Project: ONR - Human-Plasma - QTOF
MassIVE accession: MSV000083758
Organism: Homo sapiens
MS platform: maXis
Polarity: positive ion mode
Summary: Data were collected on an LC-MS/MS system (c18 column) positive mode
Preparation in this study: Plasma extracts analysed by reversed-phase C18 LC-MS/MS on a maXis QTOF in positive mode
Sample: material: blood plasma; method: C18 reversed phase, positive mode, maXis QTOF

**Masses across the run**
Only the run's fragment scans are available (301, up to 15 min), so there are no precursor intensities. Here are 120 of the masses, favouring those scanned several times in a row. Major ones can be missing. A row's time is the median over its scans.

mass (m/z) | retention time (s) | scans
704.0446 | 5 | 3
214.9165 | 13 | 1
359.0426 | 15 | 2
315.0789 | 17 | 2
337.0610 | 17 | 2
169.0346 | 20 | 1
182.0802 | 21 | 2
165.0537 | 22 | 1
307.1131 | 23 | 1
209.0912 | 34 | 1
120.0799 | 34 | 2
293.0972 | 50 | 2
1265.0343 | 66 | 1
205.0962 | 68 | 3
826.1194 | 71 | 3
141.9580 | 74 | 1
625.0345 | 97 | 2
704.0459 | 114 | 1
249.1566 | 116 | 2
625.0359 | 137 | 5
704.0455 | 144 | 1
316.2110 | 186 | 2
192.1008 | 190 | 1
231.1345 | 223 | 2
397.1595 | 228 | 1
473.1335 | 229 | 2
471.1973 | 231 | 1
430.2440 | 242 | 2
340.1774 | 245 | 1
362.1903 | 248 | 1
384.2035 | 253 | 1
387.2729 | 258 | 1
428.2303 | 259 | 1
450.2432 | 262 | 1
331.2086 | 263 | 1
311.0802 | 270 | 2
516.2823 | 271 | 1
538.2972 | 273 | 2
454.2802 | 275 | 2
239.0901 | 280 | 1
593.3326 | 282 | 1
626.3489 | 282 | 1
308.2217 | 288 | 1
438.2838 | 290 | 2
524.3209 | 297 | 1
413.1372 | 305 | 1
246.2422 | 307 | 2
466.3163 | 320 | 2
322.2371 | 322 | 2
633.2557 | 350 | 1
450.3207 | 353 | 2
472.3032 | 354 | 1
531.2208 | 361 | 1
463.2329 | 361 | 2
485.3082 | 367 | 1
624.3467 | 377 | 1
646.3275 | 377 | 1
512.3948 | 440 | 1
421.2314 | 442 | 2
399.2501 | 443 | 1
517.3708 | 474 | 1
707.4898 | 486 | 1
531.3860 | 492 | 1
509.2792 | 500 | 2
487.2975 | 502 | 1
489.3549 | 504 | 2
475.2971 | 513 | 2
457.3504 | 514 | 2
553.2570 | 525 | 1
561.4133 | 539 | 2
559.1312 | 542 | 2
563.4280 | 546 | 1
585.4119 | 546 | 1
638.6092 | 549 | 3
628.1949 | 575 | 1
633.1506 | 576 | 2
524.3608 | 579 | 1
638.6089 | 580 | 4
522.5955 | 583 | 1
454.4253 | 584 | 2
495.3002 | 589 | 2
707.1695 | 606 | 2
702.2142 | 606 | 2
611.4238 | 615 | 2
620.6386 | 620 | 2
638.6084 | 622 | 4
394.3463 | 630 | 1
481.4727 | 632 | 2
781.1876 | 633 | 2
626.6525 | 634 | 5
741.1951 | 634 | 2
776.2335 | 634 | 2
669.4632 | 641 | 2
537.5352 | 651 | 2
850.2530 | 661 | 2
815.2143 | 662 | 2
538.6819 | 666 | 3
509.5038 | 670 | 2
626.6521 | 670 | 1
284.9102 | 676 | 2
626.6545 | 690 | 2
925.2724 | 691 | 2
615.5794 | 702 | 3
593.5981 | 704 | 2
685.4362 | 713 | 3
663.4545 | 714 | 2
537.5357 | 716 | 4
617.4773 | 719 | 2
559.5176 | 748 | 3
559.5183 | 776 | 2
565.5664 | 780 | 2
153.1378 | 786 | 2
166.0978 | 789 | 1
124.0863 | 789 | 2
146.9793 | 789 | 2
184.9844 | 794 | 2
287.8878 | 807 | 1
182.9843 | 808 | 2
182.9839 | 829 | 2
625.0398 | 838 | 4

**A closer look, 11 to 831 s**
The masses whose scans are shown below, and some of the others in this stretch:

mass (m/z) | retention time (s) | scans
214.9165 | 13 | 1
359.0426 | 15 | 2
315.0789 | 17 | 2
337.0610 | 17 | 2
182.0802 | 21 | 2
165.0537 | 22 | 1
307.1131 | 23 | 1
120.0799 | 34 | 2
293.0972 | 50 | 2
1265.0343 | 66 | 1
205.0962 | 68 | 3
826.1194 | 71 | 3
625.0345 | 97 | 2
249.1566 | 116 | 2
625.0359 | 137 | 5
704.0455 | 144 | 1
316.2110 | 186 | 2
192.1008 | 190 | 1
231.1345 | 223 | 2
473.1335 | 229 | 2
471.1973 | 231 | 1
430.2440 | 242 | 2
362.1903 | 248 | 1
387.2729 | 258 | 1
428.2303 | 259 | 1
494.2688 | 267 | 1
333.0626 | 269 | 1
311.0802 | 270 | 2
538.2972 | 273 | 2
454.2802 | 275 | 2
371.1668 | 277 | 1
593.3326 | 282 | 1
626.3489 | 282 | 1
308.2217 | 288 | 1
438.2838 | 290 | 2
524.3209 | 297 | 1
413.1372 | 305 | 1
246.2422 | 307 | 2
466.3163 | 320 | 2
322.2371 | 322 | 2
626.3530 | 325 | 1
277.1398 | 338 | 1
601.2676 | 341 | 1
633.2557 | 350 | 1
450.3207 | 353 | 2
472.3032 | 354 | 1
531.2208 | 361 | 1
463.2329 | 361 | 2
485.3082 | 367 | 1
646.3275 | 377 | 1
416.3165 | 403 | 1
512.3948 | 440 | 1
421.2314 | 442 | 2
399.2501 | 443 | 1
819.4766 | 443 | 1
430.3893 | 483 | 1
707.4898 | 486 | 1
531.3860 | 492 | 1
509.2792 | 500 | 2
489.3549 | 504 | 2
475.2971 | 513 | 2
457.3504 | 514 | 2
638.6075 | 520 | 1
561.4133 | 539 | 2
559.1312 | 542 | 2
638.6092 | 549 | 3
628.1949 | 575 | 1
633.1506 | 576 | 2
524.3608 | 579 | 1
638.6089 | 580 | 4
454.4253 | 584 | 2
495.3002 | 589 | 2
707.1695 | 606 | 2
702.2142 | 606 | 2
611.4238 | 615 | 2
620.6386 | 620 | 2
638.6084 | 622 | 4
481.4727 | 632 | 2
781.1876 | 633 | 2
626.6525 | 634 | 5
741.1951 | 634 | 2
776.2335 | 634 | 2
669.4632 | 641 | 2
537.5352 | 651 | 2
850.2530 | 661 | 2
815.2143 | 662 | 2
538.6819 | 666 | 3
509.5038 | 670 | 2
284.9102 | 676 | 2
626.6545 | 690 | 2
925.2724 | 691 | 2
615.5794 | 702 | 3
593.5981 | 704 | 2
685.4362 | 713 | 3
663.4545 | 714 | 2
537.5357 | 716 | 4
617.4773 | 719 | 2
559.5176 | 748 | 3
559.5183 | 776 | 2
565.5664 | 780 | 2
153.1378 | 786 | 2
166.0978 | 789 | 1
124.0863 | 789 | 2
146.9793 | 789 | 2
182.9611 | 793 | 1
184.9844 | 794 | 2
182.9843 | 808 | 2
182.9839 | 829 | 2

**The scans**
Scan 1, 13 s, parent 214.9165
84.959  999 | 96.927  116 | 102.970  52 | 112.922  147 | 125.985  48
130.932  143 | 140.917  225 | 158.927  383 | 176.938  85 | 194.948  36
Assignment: Likely inorganic or metal-containing ion. Estimated probability 0.80.

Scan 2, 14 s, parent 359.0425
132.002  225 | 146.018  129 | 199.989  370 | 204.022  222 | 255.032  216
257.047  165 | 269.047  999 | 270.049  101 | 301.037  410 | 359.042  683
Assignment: Tentative formulas, best first: C15H11N4O5S+, score 0.09.

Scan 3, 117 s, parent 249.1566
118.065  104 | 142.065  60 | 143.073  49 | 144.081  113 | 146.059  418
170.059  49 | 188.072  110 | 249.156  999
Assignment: Best ion formula, uncertain: C12H22N2NaO2+. Another ion of the same compound would help confirm this.

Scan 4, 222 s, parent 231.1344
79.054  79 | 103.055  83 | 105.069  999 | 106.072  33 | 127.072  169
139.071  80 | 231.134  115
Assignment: C11H15N6+; most likely C11H14N6 as [M+H]+. No structure assigned. Estimated probability 0.79. Likely class: Benzene and substituted derivatives.
Chance of each structure for C11H14N6 [M+H]+: 2-N-[(2-methylphenyl)methyl]-1,3,5-triazine-2,4,6-triamine, Cc1ccccc1CNc1nc(N)nc(N)n1: 50% | 2-N-[(4-methylphenyl)methyl]-1,3,5-triazine-2,4,6-triamine, Cc1ccc(CNc2nc(N)nc(N)n2)cc1: 4% | not listed: 46%

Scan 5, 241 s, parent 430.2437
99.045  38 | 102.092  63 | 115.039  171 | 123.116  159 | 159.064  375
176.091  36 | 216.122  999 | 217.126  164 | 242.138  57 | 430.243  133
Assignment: Fragments: 216.122 C10H18NO4+, 159.064 C7H11O4+, 115.039 C5H7O3+. [M+H]+ of C21H35NO8, probably COC(=O)CCC(=O)OCCN1C(C)(C)CC(OC(=O)CCC(=O)OC)CC1(C)C. Estimated probability 0.78. Likely class: Carboxylic acids and derivatives.
Chance of each structure for C21H35NO8 [M+H]+: COC(=O)CCC(=O)OCCN1C(C)(C)CC(OC(=O)CCC(=O)OC)CC1(C)C: 78% | not listed: 22%

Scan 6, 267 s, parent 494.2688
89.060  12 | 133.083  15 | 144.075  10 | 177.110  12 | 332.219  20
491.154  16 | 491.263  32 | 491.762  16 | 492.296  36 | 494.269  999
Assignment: By mass alone: 144.075 C5H10N3O2+, 89.060 C4H9O2+. Commonly read as 89.060 (polyethylene glycol unit), though other structures fit.

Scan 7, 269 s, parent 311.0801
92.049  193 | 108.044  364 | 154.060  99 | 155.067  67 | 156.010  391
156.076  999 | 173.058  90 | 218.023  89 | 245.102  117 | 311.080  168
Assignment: Fragments: 156.076 C6H10N3O2+, 156.010 C6H6NO2S+, 108.044 C6H6NO+, 92.049 C6H6N+. [M+H]+ of C12H14N4O4S, probably Sulfadimethoxine, COc1cc(NS(=O)(=O)c2ccc(N)cc2)nc(OC)n1. Estimated probability 0.79.
Chance of each structure for C12H14N4O4S [M+H]+: Sulfadimethoxine, COc1cc(NS(=O)(=O)c2ccc(N)cc2)nc(OC)n1: 79% | sulphamoprine, COc1cc(OC)nc(NS(=O)(=O)c2ccc(N)cc2)n1: 9% | Sulfadoxine, COc1ncnc(NS(=O)(=O)c2ccc(N)cc2)c1OC: 5% | not listed: 7%

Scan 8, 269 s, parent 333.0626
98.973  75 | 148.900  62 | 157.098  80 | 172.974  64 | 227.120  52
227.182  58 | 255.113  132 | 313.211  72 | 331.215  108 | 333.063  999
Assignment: Comes out with scan 7, and the two masses fit one molecule, C12H14N4O4S, as [M+H]+ there and [M+Na]+ here. So this ion is probably C12H14N4NaO4S+.

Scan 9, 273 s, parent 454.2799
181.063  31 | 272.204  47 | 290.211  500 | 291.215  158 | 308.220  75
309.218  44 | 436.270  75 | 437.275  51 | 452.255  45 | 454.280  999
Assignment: Mass differences fit H2O to 436.270, C6H10O4 to 308.220. Assigned product ions: 436.270 C24H38NO6+, 308.220 C18H30NO3+, 290.211 C18H28NO2+. C24H40NO7+; most likely C24H39NO7 as [M+H]+. No structure assigned. Estimated probability 0.86.

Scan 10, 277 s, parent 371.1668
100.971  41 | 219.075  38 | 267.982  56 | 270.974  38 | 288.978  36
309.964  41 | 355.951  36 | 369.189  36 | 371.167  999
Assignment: Best ion formula, uncertain: C16H28NaO8+. This scan alone may not settle the call.

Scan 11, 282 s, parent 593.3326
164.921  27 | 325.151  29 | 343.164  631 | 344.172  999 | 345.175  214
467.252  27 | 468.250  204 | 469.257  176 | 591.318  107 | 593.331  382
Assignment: Assigned product ions: 469.257 C28H37O6+, 344.172 C22H22N3O+. C33H45N4O6+; most likely C33H44N4O6 as [M+H]+. No structure assigned. Estimated probability 0.72.
Chance of each structure for C33H44N4O6 [M+H]+: CCC1=C(C)C(Cc2[nH]c(C=C3N=C(CC4NC(=O)C(C)C4CC)C(C)=C3CCC(=O)O)c(CCC(=O)O)c2C)NC1=O (in silico): 16% | not listed: 84%

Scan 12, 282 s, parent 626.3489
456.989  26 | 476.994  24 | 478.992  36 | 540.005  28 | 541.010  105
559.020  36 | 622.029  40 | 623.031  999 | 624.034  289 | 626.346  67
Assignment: Best ion formula, uncertain: C32H52NO11+. This scan alone may not settle the call. Some main peaks are unassigned, so the spectrum may be mixed.

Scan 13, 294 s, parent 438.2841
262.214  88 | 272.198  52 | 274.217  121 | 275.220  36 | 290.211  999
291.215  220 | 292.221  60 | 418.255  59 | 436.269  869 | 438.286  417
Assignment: Tentative formulas, best first: C24H40NO6+, score 0.66. Assuming C24H40NO6+: assigned product ions: 290.211 C18H28NO2+, 274.217 C18H28NO+, 272.198 C18H26NO+, 262.214 C17H28NO+.

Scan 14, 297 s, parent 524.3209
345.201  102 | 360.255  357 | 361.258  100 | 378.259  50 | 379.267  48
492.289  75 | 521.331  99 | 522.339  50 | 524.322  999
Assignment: Mass differences fit C6H10O4 to 378.259. Fragments: 492.289 C27H42NO7+, 378.259 C22H36NO4+, 345.201 C21H29O4+. C28H46NO8+; most likely C28H45NO8 as [M+H]+. No structure assigned.

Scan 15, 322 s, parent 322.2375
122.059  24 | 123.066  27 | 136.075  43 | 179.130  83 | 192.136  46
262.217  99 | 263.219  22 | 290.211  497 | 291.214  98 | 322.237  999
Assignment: Mass differences fit CH4O to 290.211, C2H4O2 to 262.217. [M+H]+ of C19H31NO3; a weak lead is methyl 12-(5-hydroxy-6-methyl-2-pyridinyl)dodecanoate, COC(=O)CCCCCCCCCCCc1ccc(O)c(C)n1 or something close to it. Estimated probability 0.50.
Chance of each structure for C19H31NO3 [M+H]+: methyl 12-(5-hydroxy-6-methyl-2-pyridinyl)dodecanoate, COC(=O)CCCCCCCCCCCc1ccc(O)c(C)n1: 27% | not listed: 73%

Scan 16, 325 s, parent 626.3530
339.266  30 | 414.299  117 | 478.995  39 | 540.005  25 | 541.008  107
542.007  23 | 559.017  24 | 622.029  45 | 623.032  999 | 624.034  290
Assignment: C32H52NO11+; most likely C32H51NO11 as [M+H]+. No structure assigned. Some main peaks are unassigned, so the spectrum may be mixed.

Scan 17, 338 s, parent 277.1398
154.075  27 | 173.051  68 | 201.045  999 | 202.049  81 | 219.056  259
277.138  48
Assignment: Best ion formula, uncertain: C14H22NaO4+. Another ion of the same compound would help confirm this. Some main peaks are unassigned, so the spectrum may be mixed.

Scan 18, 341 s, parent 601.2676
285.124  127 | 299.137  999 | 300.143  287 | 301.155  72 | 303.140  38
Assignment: Best ion formula, uncertain: C33H37N4O7+. Estimated probability 0.82. Likely class: Tetrapyrroles and derivatives. This scan alone may not settle the call.

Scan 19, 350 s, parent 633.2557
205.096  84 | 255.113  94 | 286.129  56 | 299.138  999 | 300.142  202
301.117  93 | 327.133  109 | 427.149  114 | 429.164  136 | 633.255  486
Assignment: Assigned product ions: 299.138 C17H19N2O3+, 255.113 C15H15N2O2+. Best ion formula, uncertain: C33H37N4O9+. Estimated probability 0.66.

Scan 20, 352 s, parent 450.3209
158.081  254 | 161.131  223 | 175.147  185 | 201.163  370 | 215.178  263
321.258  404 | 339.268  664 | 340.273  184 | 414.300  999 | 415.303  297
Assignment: Putatively Glycoursodeoxycholic acid (C26H43NO5, [M+H]+): CC(CCC(=O)NCC(=O)O)C1CCC2C3C(O)CC4CC(O)CCC4(C)C3CCC12C The isomer glycodeoxycholic acid (CC(CCC(=O)NCC(=O)O)C1CCC2C3CCC4CC(O)CCC4(C)C3CC(O)C12C) fits about as well.

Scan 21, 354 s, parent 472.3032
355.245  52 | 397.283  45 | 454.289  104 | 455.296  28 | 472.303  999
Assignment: Appears at about the same time as scan 20, and together they fit one molecule, C26H43NO5, as [M+H]+ there and [M+Na]+ here. Going by this scan only: Mass differences fit H2O to 454.289. [M+Na]+ of C26H43NO5; probably glycodeoxycholic acid, CC(CCC(=O)NCC(=O)O)C1CCC2C3CCC4CC(O)CCC4(C)C3CC(O)C12C or a near isomer. This scan alone may not settle the call. Estimated probability 0.74.
Chance of each structure for C26H43NO5 [M+Na]+: glycodeoxycholic acid, CC(CCC(=O)NCC(=O)O)C1CCC2C3CCC4CC(O)CCC4(C)C3CC(O)C12C: 36% | Glycoursodeoxycholic acid, CC(CCC(=O)NCC(=O)O)C1CCC2C3C(O)CC4CC(O)CCC4(C)C3CCC12C: 4% | CC(=O)NC1CCC2(C)C(C1)CC(O)C1C2CC(O)C2(C)C(C(C)CCC(=O)O)CCC12: 3% | not listed: 57%

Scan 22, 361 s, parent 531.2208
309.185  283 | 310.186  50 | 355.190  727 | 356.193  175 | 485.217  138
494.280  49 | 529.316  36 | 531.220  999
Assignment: Mass differences fit CH2O2 to 485.217, C6H8O6 to 355.190. Assigned product ions: 355.190 C22H27O4+, 309.185 C21H25O2+. C26H36NaO10+; most likely C26H36O10 as [M+Na]+. No structure assigned. Estimated probability 0.90.

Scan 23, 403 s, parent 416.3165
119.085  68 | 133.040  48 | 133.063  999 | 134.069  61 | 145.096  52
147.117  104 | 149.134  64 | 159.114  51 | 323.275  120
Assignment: Fragments: 147.117 C11H15+, 133.063 C9H9O+, 119.085 C9H11+. Best ion formula, uncertain: C26H42NO3+. Estimated probability 0.66.

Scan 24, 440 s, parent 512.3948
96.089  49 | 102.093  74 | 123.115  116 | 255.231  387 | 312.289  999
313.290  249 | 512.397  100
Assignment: Best ion formula, uncertain: C29H54NO6+. This scan alone may not settle the call. Estimated probability 0.74.
Chance of each structure for C29H53NO6 [M+H]+: CCCCCCCCCCCCCC(=O)OCCN1C(C)(C)CC(OC(=O)CCC(=O)O)CC1(C)C (in silico): 11% | not listed: 89%

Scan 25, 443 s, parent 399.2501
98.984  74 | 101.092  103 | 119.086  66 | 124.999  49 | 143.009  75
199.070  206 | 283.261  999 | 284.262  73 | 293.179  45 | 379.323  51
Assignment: Assigned ions: 199.070 C6H16O5P+, 143.009 C2H8O5P+. Best ion formula, uncertain: C18H40O7P+. Some main peaks are unassigned, so the spectrum may be mixed.

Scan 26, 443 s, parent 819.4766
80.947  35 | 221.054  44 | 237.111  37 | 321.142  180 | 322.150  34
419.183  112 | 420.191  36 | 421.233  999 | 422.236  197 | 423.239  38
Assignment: Best ion formula, uncertain: C36H78NaO14P2+. Estimated probability 0.82.

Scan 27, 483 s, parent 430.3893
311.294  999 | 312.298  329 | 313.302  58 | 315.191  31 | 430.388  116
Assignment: [M]+ of C25H52NO4; a weak lead is bis(2-hydroxyethyl)-methyl-(2-octadecanoyloxyethyl)azanium, CCCCCCCCCCCCCCCCCC(=O)OCC[N+](C)(CCO)CCO or something close to it. Estimated probability 0.62.

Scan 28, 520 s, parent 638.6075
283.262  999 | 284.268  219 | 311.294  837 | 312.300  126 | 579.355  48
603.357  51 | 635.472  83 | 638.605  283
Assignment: Best ion formula, uncertain: C40H80NO4+. Estimated probability 0.85.

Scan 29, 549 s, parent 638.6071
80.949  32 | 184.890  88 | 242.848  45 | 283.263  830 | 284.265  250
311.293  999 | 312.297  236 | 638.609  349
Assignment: Assigned ions: 311.293 C20H39O2+, 283.263 C18H35O2+. Best ion formula, uncertain: C40H80NO4+. Estimated probability 0.85.

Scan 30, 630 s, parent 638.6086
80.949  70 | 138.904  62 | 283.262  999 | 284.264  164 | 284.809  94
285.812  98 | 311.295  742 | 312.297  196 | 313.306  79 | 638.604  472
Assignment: Peaks explained: 313.306 C20H41O2+, 311.295 C20H39O2+, 283.262 C18H35O2+. Best ion formula, uncertain: C40H80NO4+. Estimated probability 0.85.

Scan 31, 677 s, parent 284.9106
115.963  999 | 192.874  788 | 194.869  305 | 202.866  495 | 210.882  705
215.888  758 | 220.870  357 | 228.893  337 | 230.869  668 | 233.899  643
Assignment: Likely inorganic or metal-containing ion. Estimated probability 0.80.

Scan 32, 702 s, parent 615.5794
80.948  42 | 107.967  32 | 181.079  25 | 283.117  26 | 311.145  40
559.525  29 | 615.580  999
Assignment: The ion is C38H76N2NaO2+. Another ion of the same compound would help confirm this.

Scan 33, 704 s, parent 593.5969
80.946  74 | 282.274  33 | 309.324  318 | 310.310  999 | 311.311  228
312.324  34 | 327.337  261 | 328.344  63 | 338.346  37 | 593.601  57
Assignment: Fragment formulas: 327.337 C20H43N2O+, 310.310 C20H40NO+, 309.324 C20H41N2+. [M+H]+ of C38H76N2O2; probably CCCCCCCCCCCCCCCCCC(=O)NCCNC(=O)CCCCCCCCCCCCCCCCC or a near isomer. Estimated probability 0.74.

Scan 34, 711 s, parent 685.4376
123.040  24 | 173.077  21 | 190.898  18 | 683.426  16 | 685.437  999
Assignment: The ion is C42H63NaO4P+. Another ion of the same compound would help confirm this.

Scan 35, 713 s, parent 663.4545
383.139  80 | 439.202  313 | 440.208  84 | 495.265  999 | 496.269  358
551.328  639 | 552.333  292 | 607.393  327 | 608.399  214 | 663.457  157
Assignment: Losses: C4H8 (butene) to 607.393. [M+H]+ of Tris(2,4-di-tert-butylphenyl)phosphate (C42H63O4P); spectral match. P(=O)(Oc1ccc(C(C)(C)C)cc1C(C)(C)C)(Oc1ccc(C(C)(C)C)cc1C(C)(C)C)Oc1ccc(C(C)(C)C)cc1C(C)(C)C Isomers are not excluded.

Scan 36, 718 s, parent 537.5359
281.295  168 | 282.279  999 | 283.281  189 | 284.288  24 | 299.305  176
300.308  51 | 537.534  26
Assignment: Fragment formulas: 299.305 C18H39N2O+, 282.279 C18H36NO+, 281.295 C18H37N2+. [M+H]+ of C34H68N2O2; a weak lead is N-[2-(hexadecanoylamino)ethyl]hexadecanamide, CCCCCCCCCCCCCCCC(=O)NCCNC(=O)CCCCCCCCCCCCCCC or something close to it. Estimated probability 0.68. Likely class: Fatty Acyls.

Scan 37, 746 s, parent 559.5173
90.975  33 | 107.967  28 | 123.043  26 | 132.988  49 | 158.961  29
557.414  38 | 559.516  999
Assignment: Likely inorganic or metal-containing ion. This scan alone may not settle the call. Estimated probability 0.77.

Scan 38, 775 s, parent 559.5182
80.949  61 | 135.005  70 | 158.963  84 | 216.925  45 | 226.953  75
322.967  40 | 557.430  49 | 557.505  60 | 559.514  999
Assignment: Likely inorganic or metal-containing ion. This scan alone may not settle the call. Estimated probability 0.73.

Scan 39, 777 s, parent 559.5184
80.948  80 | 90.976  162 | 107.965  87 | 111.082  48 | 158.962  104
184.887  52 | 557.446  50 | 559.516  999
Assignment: Likely inorganic or metal-containing ion. Estimated probability 0.80.

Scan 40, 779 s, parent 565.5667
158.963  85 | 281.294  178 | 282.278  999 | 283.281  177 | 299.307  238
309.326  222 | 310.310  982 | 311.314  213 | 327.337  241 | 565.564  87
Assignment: Assigned product ions: 327.337 C20H43N2O+, 310.310 C20H40NO+, 282.278 C18H36NO+. [M+H]+ of C36H72N2O2; probably N-[2-(hexadecanoylamino)ethyl]octadecanamide, CCCCCCCCCCCCCCCCCC(=O)NCCNC(=O)CCCCCCCCCCCCCCC or a near isomer. Estimated probability 0.73.

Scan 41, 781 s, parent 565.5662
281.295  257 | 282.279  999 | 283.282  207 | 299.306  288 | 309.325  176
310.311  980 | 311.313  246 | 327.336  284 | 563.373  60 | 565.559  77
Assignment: Fragments: 310.311 C20H40NO+, 299.306 C18H39N2O+, 282.279 C18H36NO+. [M+H]+ of C36H72N2O2; probably N-[2-(hexadecanoylamino)ethyl]octadecanamide, CCCCCCCCCCCCCCCCCC(=O)NCCNC(=O)CCCCCCCCCCCCCCC or a near isomer. Estimated probability 0.73.

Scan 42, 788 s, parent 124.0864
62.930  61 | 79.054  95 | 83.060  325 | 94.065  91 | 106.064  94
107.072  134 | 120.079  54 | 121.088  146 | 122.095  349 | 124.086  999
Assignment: Best ion formula, uncertain: C6H10N3+.

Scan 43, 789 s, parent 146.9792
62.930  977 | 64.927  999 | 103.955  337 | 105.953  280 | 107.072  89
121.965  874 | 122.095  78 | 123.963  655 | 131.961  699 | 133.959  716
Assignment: Likely inorganic or metal-containing ion. Estimated probability 0.80.

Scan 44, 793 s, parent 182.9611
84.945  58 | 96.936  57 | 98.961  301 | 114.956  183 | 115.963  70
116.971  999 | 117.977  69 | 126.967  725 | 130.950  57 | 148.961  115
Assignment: Likely inorganic or metal-containing ion. Estimated probability 0.80.

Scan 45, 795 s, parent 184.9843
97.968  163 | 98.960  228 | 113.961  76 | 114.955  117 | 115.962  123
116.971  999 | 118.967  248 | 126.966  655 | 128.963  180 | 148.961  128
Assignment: Likely inorganic or metal-containing ion. Estimated probability 0.80.

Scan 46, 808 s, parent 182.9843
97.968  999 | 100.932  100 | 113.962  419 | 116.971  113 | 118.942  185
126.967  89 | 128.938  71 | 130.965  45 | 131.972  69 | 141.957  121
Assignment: Likely inorganic or metal-containing ion. Estimated probability 0.80.

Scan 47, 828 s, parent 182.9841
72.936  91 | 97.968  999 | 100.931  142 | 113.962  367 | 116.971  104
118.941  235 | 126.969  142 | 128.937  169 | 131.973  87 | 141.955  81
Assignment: Likely inorganic or metal-containing ion. Estimated probability 0.80.

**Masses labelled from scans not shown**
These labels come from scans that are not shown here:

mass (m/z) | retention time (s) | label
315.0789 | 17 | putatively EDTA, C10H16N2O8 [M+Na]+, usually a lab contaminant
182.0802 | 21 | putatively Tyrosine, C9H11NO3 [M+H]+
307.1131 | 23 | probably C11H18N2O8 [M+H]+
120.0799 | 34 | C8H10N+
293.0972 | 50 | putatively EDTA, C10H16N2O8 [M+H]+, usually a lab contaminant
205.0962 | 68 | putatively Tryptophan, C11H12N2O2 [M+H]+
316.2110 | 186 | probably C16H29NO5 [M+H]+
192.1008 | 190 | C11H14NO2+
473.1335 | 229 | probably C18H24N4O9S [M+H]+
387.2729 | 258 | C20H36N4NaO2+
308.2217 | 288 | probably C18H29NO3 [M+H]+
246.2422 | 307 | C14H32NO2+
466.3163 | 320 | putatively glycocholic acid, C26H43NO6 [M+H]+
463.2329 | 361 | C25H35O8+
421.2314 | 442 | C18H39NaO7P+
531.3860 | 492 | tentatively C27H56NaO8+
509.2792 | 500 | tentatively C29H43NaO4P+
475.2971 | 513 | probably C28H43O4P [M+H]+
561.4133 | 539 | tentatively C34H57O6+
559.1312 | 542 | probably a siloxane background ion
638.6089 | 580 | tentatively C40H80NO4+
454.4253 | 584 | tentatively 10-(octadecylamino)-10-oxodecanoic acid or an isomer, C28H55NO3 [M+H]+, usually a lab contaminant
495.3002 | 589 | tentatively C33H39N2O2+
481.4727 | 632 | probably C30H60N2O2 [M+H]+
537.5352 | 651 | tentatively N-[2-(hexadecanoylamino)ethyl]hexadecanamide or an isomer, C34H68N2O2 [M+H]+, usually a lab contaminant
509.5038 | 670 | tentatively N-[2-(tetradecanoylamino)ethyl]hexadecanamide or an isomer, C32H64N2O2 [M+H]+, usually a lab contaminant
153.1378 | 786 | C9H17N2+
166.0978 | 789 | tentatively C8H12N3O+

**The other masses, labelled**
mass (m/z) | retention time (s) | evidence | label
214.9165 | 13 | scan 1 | probably an inorganic or metal-containing ion
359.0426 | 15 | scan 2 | unassigned
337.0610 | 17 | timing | probably [M+2Na-H]+ of the molecule that gives 315.0789 (putatively EDTA), usually a lab contaminant
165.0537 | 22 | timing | probably [M+H-NH3]+ of the molecule that gives 182.0802 (putatively Tyrosine)
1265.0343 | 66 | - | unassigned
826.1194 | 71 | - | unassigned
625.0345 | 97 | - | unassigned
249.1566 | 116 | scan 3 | tentatively C12H22N2NaO2+
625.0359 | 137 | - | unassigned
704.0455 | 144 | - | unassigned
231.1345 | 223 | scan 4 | probably C11H14N6 [M+H]+
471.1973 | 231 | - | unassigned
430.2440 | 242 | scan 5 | likely COC(=O)CCC(=O)OCCN1C(C)(C)CC(OC(=O)CCC(=O)OC)CC1(C)C, C21H35NO8 [M+H]+, usually a lab contaminant
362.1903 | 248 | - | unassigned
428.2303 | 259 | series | probably a PEG-type polymer or detergent, one of a series with steps of C2H4O
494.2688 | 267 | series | probably a PEG-type polymer or detergent, one of a series with steps of C2H4O
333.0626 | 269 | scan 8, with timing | probably [M+Na]+ of the molecule that gives 311.0802 (likely Sulfadimethoxine), often an added standard
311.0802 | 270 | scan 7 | likely Sulfadimethoxine, C12H14N4O4S [M+H]+, often an added standard
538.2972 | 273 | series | probably a PEG-type polymer or detergent, one of a series with steps of C2H4O
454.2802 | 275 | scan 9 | probably C24H39NO7 [M+H]+
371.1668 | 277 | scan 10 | tentatively C16H28NaO8+
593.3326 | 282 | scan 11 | probably C33H44N4O6 [M+H]+
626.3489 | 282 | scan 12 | tentatively C32H52NO11+ (the spectrum may be mixed), in a PEG-type series, so probably a contaminant
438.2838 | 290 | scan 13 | unassigned
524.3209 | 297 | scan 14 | probably C28H45NO8 [M+H]+
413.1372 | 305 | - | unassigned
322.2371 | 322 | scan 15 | tentatively methyl 12-(5-hydroxy-6-methyl-2-pyridinyl)dodecanoate or an isomer, C19H31NO3 [M+H]+
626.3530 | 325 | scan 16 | probably C32H51NO11 [M+H]+ (the spectrum may be mixed)
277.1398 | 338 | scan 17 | tentatively C14H22NaO4+ (the spectrum may be mixed)
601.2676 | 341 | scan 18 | tentatively C33H37N4O7+
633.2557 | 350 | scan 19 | tentatively C33H37N4O9+
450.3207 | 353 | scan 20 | putatively Glycoursodeoxycholic acid or an isomer, C26H43NO5 [M+H]+
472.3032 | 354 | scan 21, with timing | likely glycodeoxycholic acid or an isomer, C26H43NO5 [M+Na]+, though it may just be [M+Na]+ of the molecule that gives 450.3207 (putatively Glycoursodeoxycholic acid or an isomer)
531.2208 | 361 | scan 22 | probably C26H36O10 [M+Na]+
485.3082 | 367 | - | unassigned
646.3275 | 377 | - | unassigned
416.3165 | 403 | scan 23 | tentatively C26H42NO3+
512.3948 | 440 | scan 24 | tentatively C29H54NO6+
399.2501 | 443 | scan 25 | tentatively C18H40O7P+ (the spectrum may be mixed)
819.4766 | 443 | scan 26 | tentatively C36H78NaO14P2+
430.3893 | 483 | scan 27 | tentatively bis(2-hydroxyethyl)-methyl-(2-octadecanoyloxyethyl)azanium or an isomer, C25H52NO4 [M]+, usually a lab contaminant
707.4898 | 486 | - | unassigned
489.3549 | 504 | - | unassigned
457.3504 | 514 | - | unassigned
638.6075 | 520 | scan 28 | tentatively C40H80NO4+
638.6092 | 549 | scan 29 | tentatively C40H80NO4+
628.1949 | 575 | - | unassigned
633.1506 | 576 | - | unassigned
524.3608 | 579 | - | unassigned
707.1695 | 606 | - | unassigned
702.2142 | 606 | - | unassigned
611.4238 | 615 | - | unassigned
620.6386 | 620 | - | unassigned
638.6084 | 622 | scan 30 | tentatively C40H80NO4+
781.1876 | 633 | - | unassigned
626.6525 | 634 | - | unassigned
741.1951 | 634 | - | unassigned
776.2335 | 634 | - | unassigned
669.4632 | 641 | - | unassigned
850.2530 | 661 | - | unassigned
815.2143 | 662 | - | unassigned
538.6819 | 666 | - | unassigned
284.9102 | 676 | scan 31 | probably an inorganic or metal-containing ion
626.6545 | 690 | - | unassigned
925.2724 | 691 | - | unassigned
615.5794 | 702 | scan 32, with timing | probably [M+Na]+ of the molecule that gives 593.5981 (C38H76N2O2), usually a lab contaminant
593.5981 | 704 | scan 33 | likely CCCCCCCCCCCCCCCCCC(=O)NCCNC(=O)CCCCCCCCCCCCCCCCC or an isomer, C38H76N2O2 [M+H]+, usually a lab contaminant
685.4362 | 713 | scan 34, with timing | probably [M+Na]+ of the molecule that gives 663.4545 (putatively Tris(2,4-di-tert-butylphenyl)phosphate), usually a lab contaminant
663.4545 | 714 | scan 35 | putatively Tris(2,4-di-tert-butylphenyl)phosphate, C42H63O4P [M+H]+, usually a lab contaminant
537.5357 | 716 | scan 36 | tentatively N-[2-(hexadecanoylamino)ethyl]hexadecanamide or an isomer, C34H68N2O2 [M+H]+, usually a lab contaminant
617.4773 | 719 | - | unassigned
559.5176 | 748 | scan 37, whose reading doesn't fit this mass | unassigned
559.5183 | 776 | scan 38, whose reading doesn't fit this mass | unassigned
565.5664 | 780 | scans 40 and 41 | likely N-[2-(hexadecanoylamino)ethyl]octadecanamide or an isomer, C36H72N2O2 [M+H]+, usually a lab contaminant
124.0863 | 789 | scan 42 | tentatively C6H10N3+
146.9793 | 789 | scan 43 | probably an inorganic or metal-containing ion
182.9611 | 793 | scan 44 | probably an inorganic or metal-containing ion
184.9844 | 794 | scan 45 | probably an inorganic or metal-containing ion
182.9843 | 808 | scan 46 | probably an inorganic or metal-containing ion
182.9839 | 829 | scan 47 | probably an inorganic or metal-containing ion

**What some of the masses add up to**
- At 17 s, 2 masses probably come from one molecule, putatively EDTA (C10H16N2O8), usually a lab contaminant: 315.0789 [M+Na]+ and 337.0610 [M+2Na-H]+.
- At 21 s, 2 masses probably come from one molecule, putatively Tyrosine (C9H11NO3): 182.0802 [M+H]+ and 165.0537 [M+H-NH3]+.
- At 270 s, 2 masses probably come from one molecule, likely Sulfadimethoxine (C12H14N4O4S), often an added standard: 311.0802 [M+H]+ and 333.0626 [M+Na]+.
- At 704 s, 2 masses probably come from one molecule, likely CCCCCCCCCCCCCCCCCC(=O)NCCNC(=O)CCCCCCCCCCCCCCCCC or an isomer (C38H76N2O2), usually a lab contaminant: 593.5981 [M+H]+ and 615.5794 [M+Na]+.
- At 714 s, 2 masses probably come from one molecule, putatively Tris(2,4-di-tert-butylphenyl)phosphate (C42H63O4P), usually a lab contaminant: 663.4545 [M+H]+ and 685.4362 [M+Na]+.